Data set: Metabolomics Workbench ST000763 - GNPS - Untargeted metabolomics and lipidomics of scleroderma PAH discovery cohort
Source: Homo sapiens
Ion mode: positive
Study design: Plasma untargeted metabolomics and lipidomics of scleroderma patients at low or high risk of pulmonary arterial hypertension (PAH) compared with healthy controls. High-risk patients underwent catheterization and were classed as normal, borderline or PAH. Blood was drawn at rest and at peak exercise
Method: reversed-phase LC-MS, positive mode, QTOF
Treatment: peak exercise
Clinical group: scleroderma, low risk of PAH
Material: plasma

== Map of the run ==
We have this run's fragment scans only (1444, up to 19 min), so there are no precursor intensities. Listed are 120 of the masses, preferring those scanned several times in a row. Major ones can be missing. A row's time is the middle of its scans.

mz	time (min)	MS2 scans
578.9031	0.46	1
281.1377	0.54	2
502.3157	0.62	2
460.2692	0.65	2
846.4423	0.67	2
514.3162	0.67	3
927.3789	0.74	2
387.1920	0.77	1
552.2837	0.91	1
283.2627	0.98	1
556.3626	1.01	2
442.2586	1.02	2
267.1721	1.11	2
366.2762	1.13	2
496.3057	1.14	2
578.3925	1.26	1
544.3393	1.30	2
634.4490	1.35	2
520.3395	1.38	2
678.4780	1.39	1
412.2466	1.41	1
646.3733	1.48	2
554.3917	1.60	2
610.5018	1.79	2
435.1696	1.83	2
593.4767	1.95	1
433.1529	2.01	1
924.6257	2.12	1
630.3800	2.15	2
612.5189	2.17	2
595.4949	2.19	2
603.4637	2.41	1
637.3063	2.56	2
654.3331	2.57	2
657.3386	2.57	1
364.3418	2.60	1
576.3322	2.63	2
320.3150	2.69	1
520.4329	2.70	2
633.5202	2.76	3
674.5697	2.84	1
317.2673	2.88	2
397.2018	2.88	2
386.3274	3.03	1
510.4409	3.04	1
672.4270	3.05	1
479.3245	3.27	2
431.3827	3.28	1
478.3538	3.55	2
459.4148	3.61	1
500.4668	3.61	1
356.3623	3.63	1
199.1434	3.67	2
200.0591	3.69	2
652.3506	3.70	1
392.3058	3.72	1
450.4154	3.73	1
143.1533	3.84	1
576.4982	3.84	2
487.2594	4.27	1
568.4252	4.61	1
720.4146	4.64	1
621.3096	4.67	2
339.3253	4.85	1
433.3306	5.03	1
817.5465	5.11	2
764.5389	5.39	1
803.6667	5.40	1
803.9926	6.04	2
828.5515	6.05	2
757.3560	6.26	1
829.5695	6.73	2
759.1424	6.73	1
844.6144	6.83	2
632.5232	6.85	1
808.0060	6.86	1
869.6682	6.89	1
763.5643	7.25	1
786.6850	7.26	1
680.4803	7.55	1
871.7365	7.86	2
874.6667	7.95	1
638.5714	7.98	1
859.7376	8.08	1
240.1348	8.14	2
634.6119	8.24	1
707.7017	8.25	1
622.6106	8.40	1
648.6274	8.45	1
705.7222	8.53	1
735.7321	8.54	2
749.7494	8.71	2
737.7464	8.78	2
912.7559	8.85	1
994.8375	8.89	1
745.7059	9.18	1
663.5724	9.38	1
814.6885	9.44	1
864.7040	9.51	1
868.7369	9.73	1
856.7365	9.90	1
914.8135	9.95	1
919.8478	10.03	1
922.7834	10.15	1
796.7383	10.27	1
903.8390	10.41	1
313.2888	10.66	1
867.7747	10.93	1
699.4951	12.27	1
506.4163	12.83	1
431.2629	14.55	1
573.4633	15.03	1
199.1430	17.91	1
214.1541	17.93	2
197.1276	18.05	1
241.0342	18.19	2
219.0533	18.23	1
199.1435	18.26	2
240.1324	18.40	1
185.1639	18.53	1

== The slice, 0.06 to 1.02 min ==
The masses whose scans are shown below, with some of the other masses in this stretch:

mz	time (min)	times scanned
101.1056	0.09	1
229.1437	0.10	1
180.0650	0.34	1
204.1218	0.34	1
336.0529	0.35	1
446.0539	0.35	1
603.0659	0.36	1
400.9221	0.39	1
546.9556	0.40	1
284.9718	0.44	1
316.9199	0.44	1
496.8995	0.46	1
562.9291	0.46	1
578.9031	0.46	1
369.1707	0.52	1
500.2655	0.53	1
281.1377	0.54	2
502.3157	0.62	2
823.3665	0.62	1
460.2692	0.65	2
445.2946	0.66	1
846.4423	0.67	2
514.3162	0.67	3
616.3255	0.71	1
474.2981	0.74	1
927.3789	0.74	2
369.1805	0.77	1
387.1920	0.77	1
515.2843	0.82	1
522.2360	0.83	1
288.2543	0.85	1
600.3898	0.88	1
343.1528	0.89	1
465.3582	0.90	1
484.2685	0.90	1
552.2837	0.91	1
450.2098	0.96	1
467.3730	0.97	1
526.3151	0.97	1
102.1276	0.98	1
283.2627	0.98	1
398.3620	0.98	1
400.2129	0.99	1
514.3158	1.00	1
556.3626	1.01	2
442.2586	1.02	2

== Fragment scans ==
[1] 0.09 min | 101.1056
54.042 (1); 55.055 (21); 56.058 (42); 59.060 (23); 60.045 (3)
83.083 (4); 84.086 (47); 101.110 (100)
Low-mass fragments fit 59.060 C2H7N2+.

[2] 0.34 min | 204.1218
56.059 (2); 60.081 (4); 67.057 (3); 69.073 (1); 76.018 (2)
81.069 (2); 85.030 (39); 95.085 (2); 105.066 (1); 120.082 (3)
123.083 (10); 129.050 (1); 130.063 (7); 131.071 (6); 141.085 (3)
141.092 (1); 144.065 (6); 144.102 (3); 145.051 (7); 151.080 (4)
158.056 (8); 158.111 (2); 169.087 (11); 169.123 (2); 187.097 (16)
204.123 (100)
The ion is C9H18NO4+.

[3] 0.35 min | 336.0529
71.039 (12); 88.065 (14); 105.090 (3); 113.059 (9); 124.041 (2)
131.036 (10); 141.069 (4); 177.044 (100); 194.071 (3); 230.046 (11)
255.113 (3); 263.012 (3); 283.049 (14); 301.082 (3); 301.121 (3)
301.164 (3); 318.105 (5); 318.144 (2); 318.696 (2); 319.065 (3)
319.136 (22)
Reads as metal adduct ion.

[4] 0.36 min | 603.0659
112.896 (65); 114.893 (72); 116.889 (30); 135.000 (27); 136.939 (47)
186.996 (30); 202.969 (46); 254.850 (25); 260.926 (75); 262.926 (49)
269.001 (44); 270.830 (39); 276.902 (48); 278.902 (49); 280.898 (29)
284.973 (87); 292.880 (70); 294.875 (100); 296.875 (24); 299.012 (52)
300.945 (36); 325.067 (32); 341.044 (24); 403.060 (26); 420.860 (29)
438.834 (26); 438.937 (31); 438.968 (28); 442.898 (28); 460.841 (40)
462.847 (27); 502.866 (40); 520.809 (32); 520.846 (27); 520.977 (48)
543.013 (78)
Reads as inorganic or metal-containing ion. This scan alone may not settle the call.

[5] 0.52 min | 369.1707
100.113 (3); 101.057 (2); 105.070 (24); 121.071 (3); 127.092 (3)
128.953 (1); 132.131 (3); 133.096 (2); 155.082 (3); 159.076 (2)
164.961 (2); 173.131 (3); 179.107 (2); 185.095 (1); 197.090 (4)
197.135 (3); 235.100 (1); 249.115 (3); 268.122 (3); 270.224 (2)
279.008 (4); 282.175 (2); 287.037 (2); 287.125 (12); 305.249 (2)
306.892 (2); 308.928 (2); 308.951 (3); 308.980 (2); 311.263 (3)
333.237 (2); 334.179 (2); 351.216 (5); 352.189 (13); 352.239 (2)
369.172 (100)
Best ion formula, uncertain: C22H25O5+. This scan alone may not settle the call.

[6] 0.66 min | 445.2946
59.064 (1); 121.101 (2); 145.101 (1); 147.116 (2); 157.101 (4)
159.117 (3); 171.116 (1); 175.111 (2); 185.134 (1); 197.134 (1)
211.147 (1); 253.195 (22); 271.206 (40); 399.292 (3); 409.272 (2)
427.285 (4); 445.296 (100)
The ion is C27H41O5+. Class: Steroids and steroid derivatives.
Peak assignments:
  157.101 C12H13+
  159.117 C12H15+
  253.195 C19H25+
  271.206 C19H27O+
  409.272 C27H37O3+
  427.285 C27H39O4+
  445.296 C27H41O5+ precursor

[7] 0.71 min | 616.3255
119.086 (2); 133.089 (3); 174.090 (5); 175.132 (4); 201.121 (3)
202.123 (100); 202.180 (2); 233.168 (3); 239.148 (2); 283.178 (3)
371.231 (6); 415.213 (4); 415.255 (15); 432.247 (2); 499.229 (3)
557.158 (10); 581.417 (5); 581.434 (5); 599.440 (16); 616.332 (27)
Ranked ion formulas (unconfirmed): C37H46NO7+, score 0.15.

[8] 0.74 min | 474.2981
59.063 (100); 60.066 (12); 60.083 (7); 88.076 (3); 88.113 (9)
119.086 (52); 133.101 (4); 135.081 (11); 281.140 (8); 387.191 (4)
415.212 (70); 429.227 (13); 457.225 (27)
Low-mass fragments fit 119.086 C9H11+, 88.113 C5H14N+.

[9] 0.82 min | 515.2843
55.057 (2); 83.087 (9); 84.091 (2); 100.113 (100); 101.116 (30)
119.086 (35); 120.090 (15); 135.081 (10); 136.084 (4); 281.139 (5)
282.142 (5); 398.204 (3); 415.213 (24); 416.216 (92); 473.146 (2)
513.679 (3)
Low-mass fragments fit 135.081 C9H11O+, 119.086 C9H11+.

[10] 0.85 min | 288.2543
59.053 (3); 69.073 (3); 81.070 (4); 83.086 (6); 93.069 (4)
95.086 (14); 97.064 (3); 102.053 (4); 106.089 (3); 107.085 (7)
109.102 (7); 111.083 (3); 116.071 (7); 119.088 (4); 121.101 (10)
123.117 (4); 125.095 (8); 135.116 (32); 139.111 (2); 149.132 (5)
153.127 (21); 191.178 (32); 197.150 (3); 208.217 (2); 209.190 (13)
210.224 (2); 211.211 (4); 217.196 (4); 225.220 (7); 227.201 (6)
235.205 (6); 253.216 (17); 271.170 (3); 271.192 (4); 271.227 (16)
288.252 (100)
The ion is C16H34NO3+.
Peak assignments:
  81.070 C6H9+
  83.086 C6H11+
  93.069 C7H9+
  95.086 C7H11+
  97.064 C6H9O+
  107.085 C8H11+
  109.102 C8H13+
  121.101 C9H13+
  123.117 C9H15+
  125.095 C8H13O+
  135.116 C10H15+
  139.111 C9H15O+
  153.127 C10H17O+
  209.190 C14H25O+
  217.196 C16H25+
  225.220 C15H29O+
  227.201 C14H27O2+
  235.205 C16H27O+
  253.216 C16H29O2+
  271.227 C16H31O3+
  288.252 C16H34NO3+ precursor

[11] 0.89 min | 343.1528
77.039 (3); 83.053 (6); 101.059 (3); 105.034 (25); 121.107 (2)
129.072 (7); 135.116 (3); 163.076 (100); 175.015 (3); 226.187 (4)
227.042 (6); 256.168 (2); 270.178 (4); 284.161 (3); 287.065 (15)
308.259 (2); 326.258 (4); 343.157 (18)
The ion is C20H23O5+. This ion alone may not settle the call.
Peak assignments:
  105.034 C7H5O+
  163.076 C10H11O2+
  343.157 C20H23O5+ precursor

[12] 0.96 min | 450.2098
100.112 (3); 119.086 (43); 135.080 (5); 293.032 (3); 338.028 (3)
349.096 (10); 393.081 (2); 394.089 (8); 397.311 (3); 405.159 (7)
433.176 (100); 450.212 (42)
Low-mass fragments fit 119.086 C9H11+. Ranked ion formulas (unconfirmed): C23H32NO8+, score 0.09.

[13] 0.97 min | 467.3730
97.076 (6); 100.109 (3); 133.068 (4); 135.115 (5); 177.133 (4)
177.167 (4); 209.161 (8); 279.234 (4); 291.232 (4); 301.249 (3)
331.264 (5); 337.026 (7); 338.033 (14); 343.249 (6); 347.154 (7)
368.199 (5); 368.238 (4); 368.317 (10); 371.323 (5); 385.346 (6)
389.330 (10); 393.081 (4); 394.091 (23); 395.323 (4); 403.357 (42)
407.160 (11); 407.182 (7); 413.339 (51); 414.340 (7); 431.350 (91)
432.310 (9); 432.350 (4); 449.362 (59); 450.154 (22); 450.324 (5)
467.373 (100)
Best ion formula, uncertain: C28H51O5+. This scan alone may not settle the call.
Peak assignments:
  291.232 C19H31O2+
  343.249 C19H35O5+
  385.346 C27H45O+
  403.357 C27H47O2+
  413.339 C28H45O2+
  431.350 C28H47O3+
  449.362 C28H49O4+
  467.373 C28H51O5+ precursor

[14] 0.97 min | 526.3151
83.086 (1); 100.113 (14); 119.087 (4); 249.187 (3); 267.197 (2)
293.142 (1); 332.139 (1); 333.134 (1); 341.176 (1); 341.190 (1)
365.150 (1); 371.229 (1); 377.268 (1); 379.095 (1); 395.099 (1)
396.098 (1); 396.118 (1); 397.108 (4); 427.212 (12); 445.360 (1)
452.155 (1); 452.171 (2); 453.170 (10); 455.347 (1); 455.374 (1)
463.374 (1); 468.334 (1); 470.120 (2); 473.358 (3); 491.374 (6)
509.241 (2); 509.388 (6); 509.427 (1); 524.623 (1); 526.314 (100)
Low-mass fragments fit 119.087 C9H11+, 100.113 C6H14N+, 83.086 C6H11+.

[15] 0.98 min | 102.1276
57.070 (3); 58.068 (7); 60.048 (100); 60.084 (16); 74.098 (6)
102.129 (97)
Best ion formula, uncertain: C6H16N+.

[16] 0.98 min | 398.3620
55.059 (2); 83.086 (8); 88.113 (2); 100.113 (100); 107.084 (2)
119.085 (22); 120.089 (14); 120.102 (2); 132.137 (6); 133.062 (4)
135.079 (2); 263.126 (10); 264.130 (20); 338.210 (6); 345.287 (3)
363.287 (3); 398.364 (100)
The ion is C24H48NO3+.
Peak assignments:
  83.086 C6H11+
  100.113 C6H14N+
  119.085 C9H11+
  398.364 C24H48NO3+ precursor

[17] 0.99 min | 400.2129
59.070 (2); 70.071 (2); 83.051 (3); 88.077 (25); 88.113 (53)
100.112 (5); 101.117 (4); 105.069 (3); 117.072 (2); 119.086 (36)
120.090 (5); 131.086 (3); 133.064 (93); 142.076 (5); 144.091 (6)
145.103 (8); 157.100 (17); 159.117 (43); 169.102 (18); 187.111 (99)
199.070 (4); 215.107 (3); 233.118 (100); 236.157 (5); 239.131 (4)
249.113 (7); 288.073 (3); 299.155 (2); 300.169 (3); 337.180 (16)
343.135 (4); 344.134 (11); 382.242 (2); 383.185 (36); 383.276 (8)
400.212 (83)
The ion is C23H30NO5+.
Peak assignments:
  119.086 C9H11+
  157.100 C12H13+
  159.117 C12H15+
  169.102 C13H13+
  187.111 C13H15O+
  233.118 C14H17O3+
  249.113 C14H17O4+
  337.180 C22H25O3+
  383.185 C23H27O5+
  400.212 C23H30NO5+ precursor

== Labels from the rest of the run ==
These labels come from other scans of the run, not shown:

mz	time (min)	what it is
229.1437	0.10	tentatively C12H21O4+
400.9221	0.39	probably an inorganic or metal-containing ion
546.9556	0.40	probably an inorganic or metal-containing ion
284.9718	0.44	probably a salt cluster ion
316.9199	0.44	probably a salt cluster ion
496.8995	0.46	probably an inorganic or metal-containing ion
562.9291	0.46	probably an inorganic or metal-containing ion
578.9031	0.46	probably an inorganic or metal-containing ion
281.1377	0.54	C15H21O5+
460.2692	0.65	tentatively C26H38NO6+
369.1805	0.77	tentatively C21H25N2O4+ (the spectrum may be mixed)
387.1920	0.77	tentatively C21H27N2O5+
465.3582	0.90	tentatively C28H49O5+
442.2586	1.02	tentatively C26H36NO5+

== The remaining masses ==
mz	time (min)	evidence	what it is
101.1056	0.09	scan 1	unlabelled
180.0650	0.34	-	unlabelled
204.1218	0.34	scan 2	probably C9H18NO4+
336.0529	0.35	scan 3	probably a metal adduct ion
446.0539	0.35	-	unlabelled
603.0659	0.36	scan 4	probably an inorganic or metal-containing ion
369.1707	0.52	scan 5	tentatively C22H25O5+
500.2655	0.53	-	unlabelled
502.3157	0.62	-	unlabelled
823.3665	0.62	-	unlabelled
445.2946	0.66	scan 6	C27H41O5+
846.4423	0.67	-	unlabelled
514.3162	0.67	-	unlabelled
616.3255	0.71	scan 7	unlabelled
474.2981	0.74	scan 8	unlabelled
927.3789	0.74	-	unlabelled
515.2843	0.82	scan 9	unlabelled
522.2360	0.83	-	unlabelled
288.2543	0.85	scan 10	C16H34NO3+
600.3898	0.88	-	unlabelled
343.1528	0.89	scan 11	probably C20H23O5+
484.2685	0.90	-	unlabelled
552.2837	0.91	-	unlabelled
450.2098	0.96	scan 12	unlabelled
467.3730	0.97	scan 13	tentatively C28H51O5+
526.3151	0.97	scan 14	unlabelled
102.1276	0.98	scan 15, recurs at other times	tentatively C6H16N+ (perhaps background, or a peak's tail)
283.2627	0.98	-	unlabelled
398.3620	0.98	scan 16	C24H48NO3+
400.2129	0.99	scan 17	C23H30NO5+
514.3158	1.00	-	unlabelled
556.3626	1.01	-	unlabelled